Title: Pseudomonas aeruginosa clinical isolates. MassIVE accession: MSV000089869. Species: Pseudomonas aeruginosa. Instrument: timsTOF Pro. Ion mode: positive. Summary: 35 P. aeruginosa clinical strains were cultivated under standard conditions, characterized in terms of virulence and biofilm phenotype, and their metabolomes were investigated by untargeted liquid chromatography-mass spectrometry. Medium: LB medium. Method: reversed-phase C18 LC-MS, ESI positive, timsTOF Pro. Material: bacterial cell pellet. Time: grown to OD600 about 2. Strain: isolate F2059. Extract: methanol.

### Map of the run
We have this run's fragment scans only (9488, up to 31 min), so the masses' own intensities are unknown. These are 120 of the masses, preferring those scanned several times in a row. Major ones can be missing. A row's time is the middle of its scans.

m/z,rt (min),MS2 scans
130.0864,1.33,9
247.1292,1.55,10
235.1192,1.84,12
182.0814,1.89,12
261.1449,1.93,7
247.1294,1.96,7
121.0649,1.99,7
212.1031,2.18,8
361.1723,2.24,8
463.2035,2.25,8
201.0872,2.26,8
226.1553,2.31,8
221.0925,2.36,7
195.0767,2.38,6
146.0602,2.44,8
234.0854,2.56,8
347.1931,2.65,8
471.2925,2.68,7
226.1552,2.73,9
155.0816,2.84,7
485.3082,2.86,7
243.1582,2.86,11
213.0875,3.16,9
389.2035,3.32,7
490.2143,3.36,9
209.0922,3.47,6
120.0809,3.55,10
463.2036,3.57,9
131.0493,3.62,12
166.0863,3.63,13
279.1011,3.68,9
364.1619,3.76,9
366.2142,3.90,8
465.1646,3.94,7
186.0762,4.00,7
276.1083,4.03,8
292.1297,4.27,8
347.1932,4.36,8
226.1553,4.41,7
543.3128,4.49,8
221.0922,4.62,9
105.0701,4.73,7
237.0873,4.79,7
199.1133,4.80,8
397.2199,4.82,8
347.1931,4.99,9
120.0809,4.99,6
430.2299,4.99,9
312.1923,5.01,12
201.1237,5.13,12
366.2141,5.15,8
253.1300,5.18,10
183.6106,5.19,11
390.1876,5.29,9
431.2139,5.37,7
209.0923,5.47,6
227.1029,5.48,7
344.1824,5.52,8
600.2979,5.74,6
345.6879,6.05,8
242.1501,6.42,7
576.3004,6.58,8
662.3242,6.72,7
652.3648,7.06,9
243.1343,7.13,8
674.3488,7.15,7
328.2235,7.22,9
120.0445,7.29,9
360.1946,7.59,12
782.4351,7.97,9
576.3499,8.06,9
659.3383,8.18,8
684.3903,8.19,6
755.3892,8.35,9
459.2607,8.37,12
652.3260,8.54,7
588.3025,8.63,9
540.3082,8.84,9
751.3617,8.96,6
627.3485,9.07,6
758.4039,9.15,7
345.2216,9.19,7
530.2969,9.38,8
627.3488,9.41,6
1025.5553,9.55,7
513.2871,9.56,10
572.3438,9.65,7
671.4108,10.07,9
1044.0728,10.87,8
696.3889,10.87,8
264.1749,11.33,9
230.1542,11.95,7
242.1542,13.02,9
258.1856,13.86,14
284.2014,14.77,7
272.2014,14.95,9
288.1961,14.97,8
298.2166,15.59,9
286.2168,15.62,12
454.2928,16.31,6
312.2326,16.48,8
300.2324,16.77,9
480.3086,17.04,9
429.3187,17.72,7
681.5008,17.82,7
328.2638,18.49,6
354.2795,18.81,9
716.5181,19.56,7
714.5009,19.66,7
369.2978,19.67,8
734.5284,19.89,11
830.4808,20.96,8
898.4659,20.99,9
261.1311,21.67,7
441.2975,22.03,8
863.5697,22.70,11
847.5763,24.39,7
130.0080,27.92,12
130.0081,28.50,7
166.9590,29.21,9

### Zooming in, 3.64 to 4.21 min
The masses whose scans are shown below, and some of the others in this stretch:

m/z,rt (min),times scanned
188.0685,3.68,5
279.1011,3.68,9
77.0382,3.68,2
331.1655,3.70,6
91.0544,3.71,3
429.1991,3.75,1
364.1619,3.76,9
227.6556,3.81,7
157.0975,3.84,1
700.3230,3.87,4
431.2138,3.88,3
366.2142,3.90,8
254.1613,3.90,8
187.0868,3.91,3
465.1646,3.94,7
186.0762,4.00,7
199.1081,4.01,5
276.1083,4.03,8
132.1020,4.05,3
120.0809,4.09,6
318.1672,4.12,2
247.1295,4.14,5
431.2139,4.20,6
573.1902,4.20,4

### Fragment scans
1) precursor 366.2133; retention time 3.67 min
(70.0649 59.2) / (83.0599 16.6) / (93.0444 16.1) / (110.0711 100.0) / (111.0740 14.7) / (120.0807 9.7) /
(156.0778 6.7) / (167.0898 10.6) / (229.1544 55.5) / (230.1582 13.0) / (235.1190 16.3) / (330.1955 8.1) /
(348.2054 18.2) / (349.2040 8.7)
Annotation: Ion C17H28N5O4+, likely [M+H]+ of C17H27N5O4; structure open.
Candidates for C17H27N5O4 [M+H]+, with the chance of each:
CC(C)CC(NC(=O)C1CCCN1C(=O)C(N)Cc1cnc[nH]1)C(=O)O 28%
CCC(C)C(NC(=O)C1CCCN1C(=O)C(N)Cc1cnc[nH]1)C(=O)O 17%
something else 55%
Peak assignments:
70.0649 C4H8N+
83.0599 C4H7N2+
93.0444 C5H5N2+
110.0711 C5H8N3+
120.0807 C8H10N+
156.0778 C6H10N3O2+
229.1544 C11H21N2O3+
235.1190 C11H15N4O2+

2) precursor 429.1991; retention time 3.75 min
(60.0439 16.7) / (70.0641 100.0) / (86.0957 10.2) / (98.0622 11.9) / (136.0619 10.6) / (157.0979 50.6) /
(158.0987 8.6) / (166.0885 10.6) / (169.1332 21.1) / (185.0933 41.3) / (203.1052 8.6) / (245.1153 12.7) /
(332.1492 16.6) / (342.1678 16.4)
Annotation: Ion formula probably C18H29N4O8+. A better scan would help confirm this.
Peak assignments:
60.0439 C2H6NO+
86.0957 C5H12N+
157.0979 C7H13N2O2+
169.1332 C9H17N2O+
185.0933 C8H13N2O3+
245.1153 C13H15N3O2+•
332.1492 C16H20N4O4+•

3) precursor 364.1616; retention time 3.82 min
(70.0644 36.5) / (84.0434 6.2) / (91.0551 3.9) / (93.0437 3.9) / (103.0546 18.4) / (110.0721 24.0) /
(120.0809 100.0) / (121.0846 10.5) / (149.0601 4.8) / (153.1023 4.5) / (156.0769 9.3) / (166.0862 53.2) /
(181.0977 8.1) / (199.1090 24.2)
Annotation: Ion C16H22N5O5+, likely [M+H]+ of C16H21N5O5; structure open. A better scan would help confirm this.
Candidates for C16H21N5O5 [M+H]+, with the chance of each:
O=C1CCC(C(=O)N2CCCC2C(=O)NC(Cc2cnc[nH]2)C(=O)O)N1 (in silico) 8%
C=C(NC(C)=O)C(=O)N1CCCC1C(=O)NC(Cc1cnc[nH]1)C(=O)O (in silico) 5%
something else 87%
Peak assignments:
70.0644 C4H8N+
103.0546 C8H7+
110.0721 C5H8N3+
120.0809 C8H10N+
149.0601 C9H9O2+
153.1023 C8H13N2O+
156.0769 C6H10N3O2+
166.0862 C9H12NO2+
181.0977 C9H13N2O2+

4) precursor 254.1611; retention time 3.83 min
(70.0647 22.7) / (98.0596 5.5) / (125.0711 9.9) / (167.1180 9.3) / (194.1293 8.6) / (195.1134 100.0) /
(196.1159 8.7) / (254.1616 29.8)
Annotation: [M+H]+ of C11H19N5O2; a weak lead is Verpacamide A, NC(N)=NCCCC1NC(=O)C2CCCN2C1=O or something close to it. Likely class: Carboxylic acids and derivatives.
Peak assignments:
70.0647 C4H8N+
98.0596 C5H8NO+
125.0711 C6H9N2O+
167.1180 C9H15N2O+ (loss of C2H5N3O)
194.1293 C10H16N3O+ (loss of CH4N2O)
195.1134 C10H15N2O2+ (loss of CH5N3)
254.1616 precursor

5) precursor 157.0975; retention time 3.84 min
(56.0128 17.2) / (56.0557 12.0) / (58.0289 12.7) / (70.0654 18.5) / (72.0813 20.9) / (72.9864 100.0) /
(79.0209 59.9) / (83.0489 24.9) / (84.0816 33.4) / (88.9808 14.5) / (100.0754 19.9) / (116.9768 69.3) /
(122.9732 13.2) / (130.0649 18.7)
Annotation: Ion formula probably C7H13N2O2+. Possibly formed in the source. Much of the strong signal is not assigned to this ion.

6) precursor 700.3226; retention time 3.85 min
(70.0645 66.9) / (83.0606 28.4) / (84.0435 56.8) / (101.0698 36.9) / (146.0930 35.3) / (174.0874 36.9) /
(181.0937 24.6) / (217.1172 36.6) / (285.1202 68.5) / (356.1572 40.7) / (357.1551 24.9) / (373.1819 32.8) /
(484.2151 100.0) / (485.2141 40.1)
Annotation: By mass alone: 174.0874 C6H12N3O3+, 83.0606 C4H7N2+.

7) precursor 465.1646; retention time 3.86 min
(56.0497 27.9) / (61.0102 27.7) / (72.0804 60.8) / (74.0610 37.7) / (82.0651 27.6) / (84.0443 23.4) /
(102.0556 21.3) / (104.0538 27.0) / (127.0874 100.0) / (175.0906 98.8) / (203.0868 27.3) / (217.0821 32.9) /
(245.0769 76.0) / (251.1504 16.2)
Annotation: Ion C17H29N4O9S+, likely [M+H]+ of C17H28N4O9S; structure open.
Candidates for C17H28N4O9S [M+H]+, with the chance of each:
CSCCC(NC(=O)C(C)N)C(=O)NC(CCC(=O)O)C(=O)NC(CC(=O)O)C(=O)O (in silico) 17%
something else 83%
Peak assignments:
56.0497 C3H6N+
61.0102 C2H5S+
72.0804 C4H10N+
74.0610 C3H8NO+
82.0651 C5H8N+
84.0443 C4H6NO+
102.0556 C4H8NO2+
104.0538 C4H10NS+
127.0874 C6H11N2O+
175.0906 C7H15N2OS+
217.0821 C8H13N2O5+
245.0769 C9H13N2O6+
251.1504 C12H19N4O2+

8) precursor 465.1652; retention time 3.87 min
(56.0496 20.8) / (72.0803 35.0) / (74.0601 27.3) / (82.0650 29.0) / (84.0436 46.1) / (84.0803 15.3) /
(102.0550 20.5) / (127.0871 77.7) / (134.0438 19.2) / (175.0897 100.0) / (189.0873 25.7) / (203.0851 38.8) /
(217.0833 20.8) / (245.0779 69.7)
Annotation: Ion C17H29N4O9S+, likely [M+H]+ of C17H28N4O9S; structure open.
Candidates for C17H28N4O9S [M+H]+, with the chance of each:
CSCCC(NC(=O)C(C)N)C(=O)NC(CCC(=O)O)C(=O)NC(CC(=O)O)C(=O)O (in silico) 17%
something else 83%
Peak assignments:
56.0496 C3H6N+
72.0803 C4H10N+
74.0601 C3H8NO+
82.0650 C5H8N+
84.0436 C4H6NO+
84.0803 C5H10N+
102.0550 C4H8NO2+
127.0871 C6H11N2O+
175.0897 C7H15N2OS+
189.0873 C7H13N2O4+
245.0779 C9H13N2O6+

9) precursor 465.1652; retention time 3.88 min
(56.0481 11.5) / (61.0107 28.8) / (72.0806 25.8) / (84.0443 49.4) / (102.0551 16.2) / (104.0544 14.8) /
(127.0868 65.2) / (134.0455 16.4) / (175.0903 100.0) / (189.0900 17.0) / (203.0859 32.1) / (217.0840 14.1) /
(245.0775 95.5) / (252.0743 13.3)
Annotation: Ion C17H29N4O9S+, likely [M+H]+ of C17H28N4O9S; structure open.
Candidates for C17H28N4O9S [M+H]+, with the chance of each:
CSCCC(NC(=O)C(C)N)C(=O)NC(CCC(=O)O)C(=O)NC(CC(=O)O)C(=O)O (in silico) 17%
something else 83%
Peak assignments:
61.0107 C2H5S+
72.0806 C4H10N+
84.0443 C4H6NO+
102.0551 C4H8NO2+
127.0868 C6H11N2O+
134.0455 C4H8NO4+
175.0903 C7H15N2OS+
189.0900 C10H11N3O+•
217.0840 C11H11N3O2+•
245.0775 C9H13N2O6+
252.0743 C11H12N2O5+•

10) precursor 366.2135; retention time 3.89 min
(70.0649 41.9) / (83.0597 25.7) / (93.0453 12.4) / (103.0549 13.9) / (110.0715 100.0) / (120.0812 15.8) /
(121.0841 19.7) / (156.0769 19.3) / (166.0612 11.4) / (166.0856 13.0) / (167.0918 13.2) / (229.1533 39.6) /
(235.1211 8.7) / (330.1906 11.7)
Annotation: Ion C17H28N5O4+, likely [M+H]+ of C17H27N5O4; structure open.
Peak assignments:
70.0649 C4H8N+
83.0597 C4H7N2+
93.0453 C5H5N2+
103.0549 C8H7+
110.0715 C5H8N3+
120.0812 C8H10N+
156.0769 C6H10N3O2+
166.0612 C7H8N3O2+
166.0856 C9H12NO2+

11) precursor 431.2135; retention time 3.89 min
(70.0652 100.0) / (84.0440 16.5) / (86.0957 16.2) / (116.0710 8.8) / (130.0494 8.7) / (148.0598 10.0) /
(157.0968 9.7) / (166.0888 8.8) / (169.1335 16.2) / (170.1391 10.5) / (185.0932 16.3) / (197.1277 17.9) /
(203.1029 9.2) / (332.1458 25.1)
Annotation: Ion C18H31N4O8+, likely [M+H]+ of C18H30N4O8; structure open.
Candidates for C18H30N4O8 [M+H]+, with the chance of each:
CC(C)C(N)C(=O)N1CCCC1C(=O)NC(CO)C(=O)NC(CCC(=O)O)C(=O)O (in silico) 20%
something else 80%
Peak assignments:
70.0652 C4H8N+
84.0440 C4H6NO+
86.0957 C5H12N+
116.0710 C5H10NO2+
130.0494 C5H8NO3+
148.0598 C5H10NO4+
157.0968 C7H13N2O2+
169.1335 C9H17N2O+
185.0932 C8H13N2O3+
203.1029 C8H15N2O4+
332.1458 C13H22N3O7+ (loss of C5H9NO)

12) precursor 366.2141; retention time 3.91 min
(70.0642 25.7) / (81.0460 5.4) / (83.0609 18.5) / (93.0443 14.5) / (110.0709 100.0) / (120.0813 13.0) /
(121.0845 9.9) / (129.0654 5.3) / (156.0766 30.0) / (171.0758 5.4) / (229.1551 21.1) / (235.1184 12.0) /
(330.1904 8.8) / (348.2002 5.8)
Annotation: Ion C17H28N5O4+, likely [M+H]+ of C17H27N5O4; structure open.
Peak assignments:
70.0642 C4H8N+
83.0609 C4H7N2+
93.0443 C5H5N2+
110.0709 C5H8N3+
120.0813 C8H10N+
129.0654 C5H9N2O2+
156.0766 C6H10N3O2+
171.0758 C7H11N2O3+
229.1551 C11H21N2O3+
235.1184 C11H15N4O2+

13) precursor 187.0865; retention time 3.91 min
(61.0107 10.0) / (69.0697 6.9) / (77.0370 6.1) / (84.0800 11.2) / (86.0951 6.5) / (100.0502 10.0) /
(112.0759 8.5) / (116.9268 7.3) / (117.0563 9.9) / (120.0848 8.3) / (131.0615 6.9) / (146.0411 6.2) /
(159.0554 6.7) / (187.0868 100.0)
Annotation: Ion formula probably C11H11N2O+. A better scan would help confirm this.

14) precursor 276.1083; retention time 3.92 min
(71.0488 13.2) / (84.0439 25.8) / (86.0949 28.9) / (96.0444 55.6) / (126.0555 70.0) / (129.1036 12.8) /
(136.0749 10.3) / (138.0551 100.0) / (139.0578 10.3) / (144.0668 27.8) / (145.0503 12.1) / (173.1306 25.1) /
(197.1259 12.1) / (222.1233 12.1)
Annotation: The ion is C11H18NO7+.
Peak assignments:
71.0488 C4H7O+
84.0439 C4H6NO+
96.0444 C5H6NO+
126.0555 C6H8NO2+
136.0749 C8H10NO+
138.0551 C7H8NO2+
145.0503 C6H9O4+

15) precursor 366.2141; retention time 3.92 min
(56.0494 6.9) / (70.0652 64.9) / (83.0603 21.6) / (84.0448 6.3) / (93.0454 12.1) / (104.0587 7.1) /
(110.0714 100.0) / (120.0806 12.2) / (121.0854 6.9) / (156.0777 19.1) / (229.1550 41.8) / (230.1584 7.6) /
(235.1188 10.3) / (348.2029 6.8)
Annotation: Ion C17H28N5O4+, likely [M+H]+ of C17H27N5O4; structure open.
Peak assignments:
56.0494 C3H6N+
70.0652 C4H8N+
83.0603 C4H7N2+
84.0448 C4H6NO+
93.0454 C5H5N2+
110.0714 C5H8N3+
120.0806 C8H10N+
121.0854 C5H13O3+
156.0777 C6H10N3O2+
229.1550 C11H21N2O3+
235.1188 C11H15N4O2+
348.2029 C17H26N5O3+ (loss of H2O)

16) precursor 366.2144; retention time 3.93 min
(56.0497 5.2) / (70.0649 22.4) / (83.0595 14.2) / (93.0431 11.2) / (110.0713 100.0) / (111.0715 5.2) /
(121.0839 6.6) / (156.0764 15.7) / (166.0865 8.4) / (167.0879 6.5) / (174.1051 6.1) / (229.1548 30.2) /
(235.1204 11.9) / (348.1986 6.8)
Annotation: Ion C17H28N5O4+, likely [M+H]+ of C17H27N5O4; structure open.
Peak assignments:
56.0497 C3H6N+
70.0649 C4H8N+
83.0595 C4H7N2+
110.0713 C5H8N3+
156.0764 C6H10N3O2+
166.0865 C9H12NO2+
229.1548 C11H21N2O3+
235.1204 C13H17NO3+•

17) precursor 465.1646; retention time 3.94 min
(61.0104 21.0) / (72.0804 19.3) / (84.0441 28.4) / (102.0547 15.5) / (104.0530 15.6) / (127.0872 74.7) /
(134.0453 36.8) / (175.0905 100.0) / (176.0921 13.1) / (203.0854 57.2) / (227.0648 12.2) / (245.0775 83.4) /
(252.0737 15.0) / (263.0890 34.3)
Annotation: Ion C17H29N4O9S+, likely [M+H]+ of C17H28N4O9S; structure open.
Candidates for C17H28N4O9S [M+H]+, with the chance of each:
CSCCC(NC(=O)C(C)N)C(=O)NC(CCC(=O)O)C(=O)NC(CC(=O)O)C(=O)O (in silico) 18%
something else 82%
Peak assignments:
61.0104 C2H5S+
72.0804 C4H10N+
84.0441 C4H6NO+
102.0547 C4H8NO2+
104.0530 C4H10NS+
127.0872 C6H11N2O+
134.0453 C4H8NO4+
175.0905 C7H15N2OS+
227.0648 C13H11N2S+
245.0775 C9H13N2O6+
252.0737 C11H12N2O5+•

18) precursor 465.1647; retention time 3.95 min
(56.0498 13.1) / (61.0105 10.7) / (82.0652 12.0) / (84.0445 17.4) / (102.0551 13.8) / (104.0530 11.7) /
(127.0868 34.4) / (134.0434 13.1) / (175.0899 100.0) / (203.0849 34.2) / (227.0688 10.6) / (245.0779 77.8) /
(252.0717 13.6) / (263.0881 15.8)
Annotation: Ion C17H29N4O9S+, likely [M+H]+ of C17H28N4O9S; structure open.
Candidates for C17H28N4O9S [M+H]+, with the chance of each:
CSCCC(NC(=O)C(C)N)C(=O)NC(CCC(=O)O)C(=O)NC(CC(=O)O)C(=O)O (in silico) 18%
something else 82%
Peak assignments:
56.0498 C3H6N+
61.0105 C2H5S+
82.0652 C5H8N+
84.0445 C4H6NO+
102.0551 C4H8NO2+
104.0530 C4H10NS+
127.0868 C6H11N2O+
175.0899 C7H15N2OS+
227.0688 C12H9N3O2+•
245.0779 C9H13N2O6+
252.0717 C8H14NO8+
263.0881 C9H15N2O7+

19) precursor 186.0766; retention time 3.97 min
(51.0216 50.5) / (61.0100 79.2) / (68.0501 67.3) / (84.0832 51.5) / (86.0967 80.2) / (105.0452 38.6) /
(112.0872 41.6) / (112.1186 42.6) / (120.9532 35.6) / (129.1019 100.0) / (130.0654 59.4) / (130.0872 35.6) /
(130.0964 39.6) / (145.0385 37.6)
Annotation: Ion formula probably C8H12NO4+. Much of the strong signal is not assigned to this ion.

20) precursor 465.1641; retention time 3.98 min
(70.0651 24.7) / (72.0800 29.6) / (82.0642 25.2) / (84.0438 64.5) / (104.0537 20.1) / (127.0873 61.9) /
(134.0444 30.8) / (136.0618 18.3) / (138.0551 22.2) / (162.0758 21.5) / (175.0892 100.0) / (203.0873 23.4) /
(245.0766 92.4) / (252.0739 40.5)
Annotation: Ion C17H29N4O9S+, likely [M+H]+ of C17H28N4O9S; structure open.
Candidates for C17H28N4O9S [M+H]+, with the chance of each:
CSCCC(NC(=O)C(C)N)C(=O)NC(CCC(=O)O)C(=O)NC(CC(=O)O)C(=O)O (in silico) 17%
something else 83%
Peak assignments:
70.0651 C4H8N+
72.0800 C4H10N+
84.0438 C4H6NO+
104.0537 C4H10NS+
127.0873 C6H11N2O+
134.0444 C4H8NO4+
138.0551 C7H8NO2+
162.0758 C6H12NO4+
175.0892 C7H15N2OS+
245.0766 C9H13N2O6+
252.0739 C11H12N2O5+•

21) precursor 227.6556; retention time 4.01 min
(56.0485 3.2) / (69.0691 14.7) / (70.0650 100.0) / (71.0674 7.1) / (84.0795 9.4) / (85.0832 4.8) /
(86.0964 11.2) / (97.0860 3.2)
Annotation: No annotation.

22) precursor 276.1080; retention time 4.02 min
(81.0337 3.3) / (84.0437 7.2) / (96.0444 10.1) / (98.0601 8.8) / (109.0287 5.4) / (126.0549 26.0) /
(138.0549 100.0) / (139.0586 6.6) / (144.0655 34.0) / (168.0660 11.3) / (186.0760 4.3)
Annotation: The ion is C11H18NO7+. Likely class: Organooxygen compounds.
Peak assignments:
84.0437 C4H6NO+
96.0444 C5H6NO+
98.0601 C5H8NO+
109.0287 C6H5O2+
126.0549 C6H8NO2+
138.0549 C7H8NO2+
144.0655 C6H10NO3+
168.0660 C8H10NO3+
186.0760 C8H12NO4+ (loss of C3H6O3)

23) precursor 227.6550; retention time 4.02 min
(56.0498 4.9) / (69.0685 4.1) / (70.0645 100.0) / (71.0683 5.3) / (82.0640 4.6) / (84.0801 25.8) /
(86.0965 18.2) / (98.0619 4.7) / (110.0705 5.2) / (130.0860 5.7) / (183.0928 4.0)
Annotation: Not annotated.

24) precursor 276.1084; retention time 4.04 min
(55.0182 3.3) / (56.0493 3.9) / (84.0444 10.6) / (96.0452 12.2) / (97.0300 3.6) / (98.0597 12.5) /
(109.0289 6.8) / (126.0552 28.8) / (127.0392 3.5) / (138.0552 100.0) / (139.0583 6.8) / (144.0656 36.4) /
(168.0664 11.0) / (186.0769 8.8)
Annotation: Likely N-Acetylmuramic Acid, CC(=O)NC1C(O)OC(CO)C(O)C1OC(C)C(=O)O (C11H19NO8, [M+H-H2O]+).
Candidates, with the chance of each:
N-Acetylmuramic Acid, CC(=O)NC1C(O)OC(CO)C(O)C1OC(C)C(=O)O as [M+H-H2O]+ 76%
CC(O)=NC1C2OCC(O2)C(O)C1OC(C)C(=O)O as [M+H]+ 13%
something else 11%
Peak assignments:
84.0444 C4H6NO+
96.0452 C5H6NO+
98.0597 C5H8NO+
109.0289 C6H5O2+
126.0552 C6H8NO2+
138.0552 C7H8NO2+
144.0656 C6H10NO3+
168.0664 C8H10NO3+
186.0769 C8H12NO4+ (loss of C3H6O3)

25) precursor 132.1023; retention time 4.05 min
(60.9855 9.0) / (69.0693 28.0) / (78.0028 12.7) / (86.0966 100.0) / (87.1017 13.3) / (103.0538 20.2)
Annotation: Ion C6H14NO2+, likely [M+H]+ of C6H13NO2; structure open.
Candidates for C6H13NO2 [M+H]+, with the chance of each:
Isoleucine, CCC(C)C(N)C(=O)O 40%
something else 60%
Peak assignments:
69.0693 C5H9+ (loss of CH5NO2)
86.0966 C5H12N+ (loss of CH2O2)

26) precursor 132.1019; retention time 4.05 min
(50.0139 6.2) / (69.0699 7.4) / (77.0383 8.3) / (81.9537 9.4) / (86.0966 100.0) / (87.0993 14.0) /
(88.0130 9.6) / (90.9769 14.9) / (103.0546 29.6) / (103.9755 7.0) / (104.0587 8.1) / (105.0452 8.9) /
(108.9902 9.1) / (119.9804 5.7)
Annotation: Ion C6H14NO2+, likely [M+H]+ of C6H13NO2; structure open. A better scan would help confirm this.
Peak assignments:
69.0699 C5H9+ (loss of CH5NO2)
86.0966 C5H12N+ (loss of CH2O2)

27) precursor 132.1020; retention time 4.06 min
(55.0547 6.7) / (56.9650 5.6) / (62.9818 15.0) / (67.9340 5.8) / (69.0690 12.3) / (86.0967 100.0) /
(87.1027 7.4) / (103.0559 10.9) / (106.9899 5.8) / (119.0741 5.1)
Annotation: The ion is C6H14NO2+. Possibly formed in the source.
Peak assignments:
55.0547 C4H7+ (loss of C2H7NO2)
69.0690 C5H9+ (loss of CH5NO2)
86.0967 C5H12N+ (loss of CH2O2)

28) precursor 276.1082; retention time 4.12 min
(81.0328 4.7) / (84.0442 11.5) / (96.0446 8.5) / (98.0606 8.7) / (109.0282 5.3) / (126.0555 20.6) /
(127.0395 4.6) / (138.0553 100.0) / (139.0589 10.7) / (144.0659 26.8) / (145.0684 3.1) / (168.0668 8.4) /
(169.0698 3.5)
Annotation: Likely N-Acetylmuramic Acid, CC(=O)NC1C(O)OC(CO)C(O)C1OC(C)C(=O)O (C11H19NO8, [M+H-H2O]+). Likely class: Organooxygen compounds.
Candidates, with the chance of each:
N-Acetylmuramic Acid, CC(=O)NC1C(O)OC(CO)C(O)C1OC(C)C(=O)O as [M+H-H2O]+ 76%
CC(O)=NC1C2OCC(O2)C(O)C1OC(C)C(=O)O as [M+H]+ 13%
something else 11%
Peak assignments:
81.0328 C5H5O+
84.0442 C4H6NO+
96.0446 C5H6NO+
98.0606 C5H8NO+
109.0282 C6H5O2+
126.0555 C6H8NO2+
127.0395 C6H7O3+
138.0553 C7H8NO2+
144.0659 C6H10NO3+

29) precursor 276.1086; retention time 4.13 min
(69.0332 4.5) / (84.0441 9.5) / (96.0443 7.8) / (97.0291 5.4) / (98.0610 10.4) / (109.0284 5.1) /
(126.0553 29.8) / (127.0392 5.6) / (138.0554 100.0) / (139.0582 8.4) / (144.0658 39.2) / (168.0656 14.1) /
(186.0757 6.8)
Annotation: Likely N-Acetylmuramic Acid, CC(=O)NC1C(O)OC(CO)C(O)C1OC(C)C(=O)O (C11H19NO8, [M+H-H2O]+).
Candidates, with the chance of each:
N-Acetylmuramic Acid, CC(=O)NC1C(O)OC(CO)C(O)C1OC(C)C(=O)O as [M+H-H2O]+ 76%
CC(O)=NC1C2OCC(O2)C(O)C1OC(C)C(=O)O as [M+H]+ 13%
something else 11%
Peak assignments:
69.0332 C4H5O+
84.0441 C4H6NO+
96.0443 C5H6NO+
97.0291 C5H5O2+
98.0610 C5H8NO+
109.0284 C6H5O2+
126.0553 C6H8NO2+
127.0392 C6H7O3+
138.0554 C7H8NO2+
144.0658 C6H10NO3+
168.0656 C8H10NO3+
186.0757 C8H12NO4+ (loss of C3H6O3)

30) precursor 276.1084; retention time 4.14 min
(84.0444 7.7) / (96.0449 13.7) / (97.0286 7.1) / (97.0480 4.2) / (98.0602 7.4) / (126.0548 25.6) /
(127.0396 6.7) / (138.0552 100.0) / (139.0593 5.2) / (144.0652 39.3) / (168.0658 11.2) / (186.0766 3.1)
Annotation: Likely N-Acetylmuramic Acid, CC(=O)NC1C(O)OC(CO)C(O)C1OC(C)C(=O)O (C11H19NO8, [M+H-H2O]+). Likely class: Organooxygen compounds.
Candidates, with the chance of each:
N-Acetylmuramic Acid, CC(=O)NC1C(O)OC(CO)C(O)C1OC(C)C(=O)O as [M+H-H2O]+ 75%
CC(O)=NC1C2OCC(O2)C(O)C1OC(C)C(=O)O as [M+H]+ 13%
something else 12%
Peak assignments:
84.0444 C4H6NO+
96.0449 C5H6NO+
97.0286 C5H5O2+
98.0602 C5H8NO+
126.0548 C6H8NO2+
127.0396 C6H7O3+
138.0552 C7H8NO2+
144.0652 C6H10NO3+
168.0658 C8H10NO3+

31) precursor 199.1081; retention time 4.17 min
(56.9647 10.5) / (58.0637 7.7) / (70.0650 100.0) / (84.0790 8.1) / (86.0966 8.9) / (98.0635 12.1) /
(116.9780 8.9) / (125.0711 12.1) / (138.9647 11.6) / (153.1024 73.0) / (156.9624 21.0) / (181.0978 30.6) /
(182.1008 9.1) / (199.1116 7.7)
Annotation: Ion C9H15N2O3+, likely [M+H]+ of C9H14N2O3; structure open. Likely class: Carboxylic acids and derivatives.
Candidates for C9H14N2O3 [M+H]+, with the chance of each:
CN1C(=O)C2CCCN2C(=O)C1(C)O 21%
something else 79%
Peak assignments:
70.0650 C4H8N+
86.0966 C5H12N+
125.0711 C6H9N2O+ (loss of C3H6O2)
153.1024 C8H13N2O+ (loss of CH2O2)
181.0978 C9H13N2O2+ (loss of H2O)

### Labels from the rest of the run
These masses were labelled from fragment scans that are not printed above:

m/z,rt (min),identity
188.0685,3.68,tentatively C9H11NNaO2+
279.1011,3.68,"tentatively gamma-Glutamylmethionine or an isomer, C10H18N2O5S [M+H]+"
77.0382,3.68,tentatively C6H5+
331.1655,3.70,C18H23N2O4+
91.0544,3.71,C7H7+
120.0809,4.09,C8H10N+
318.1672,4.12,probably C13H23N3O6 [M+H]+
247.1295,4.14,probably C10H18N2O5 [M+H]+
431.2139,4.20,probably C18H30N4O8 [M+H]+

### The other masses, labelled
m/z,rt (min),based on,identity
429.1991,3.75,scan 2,tentatively C18H29N4O8+
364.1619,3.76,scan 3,probably C16H21N5O5 [M+H]+
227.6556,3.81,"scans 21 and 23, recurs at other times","unknown (perhaps background, or a peak's tail)"
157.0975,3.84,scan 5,tentatively C7H13N2O2+ (the spectrum may be mixed)
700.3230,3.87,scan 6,unknown
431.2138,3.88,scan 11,probably C18H30N4O8 [M+H]+
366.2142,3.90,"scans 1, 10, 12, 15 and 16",probably C17H27N5O4 [M+H]+
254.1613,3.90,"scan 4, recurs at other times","tentatively Verpacamide A or an isomer, C11H19N5O2 [M+H]+ (perhaps background, or a peak's tail)"
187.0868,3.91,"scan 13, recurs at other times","tentatively C11H11N2O+ (perhaps background, or a peak's tail)"
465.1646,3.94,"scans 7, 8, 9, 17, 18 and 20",probably C17H28N4O9S [M+H]+
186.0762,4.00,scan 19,tentatively C8H12NO4+ (the spectrum may be mixed)
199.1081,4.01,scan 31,probably C9H14N2O3 [M+H]+
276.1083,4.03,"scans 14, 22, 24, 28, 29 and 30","likely N-Acetylmuramic Acid, C11H19NO8 [M+H-H2O]+"
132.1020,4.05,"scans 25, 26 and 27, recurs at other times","probably C6H13NO2 [M+H]+ (perhaps background, or a peak's tail)"
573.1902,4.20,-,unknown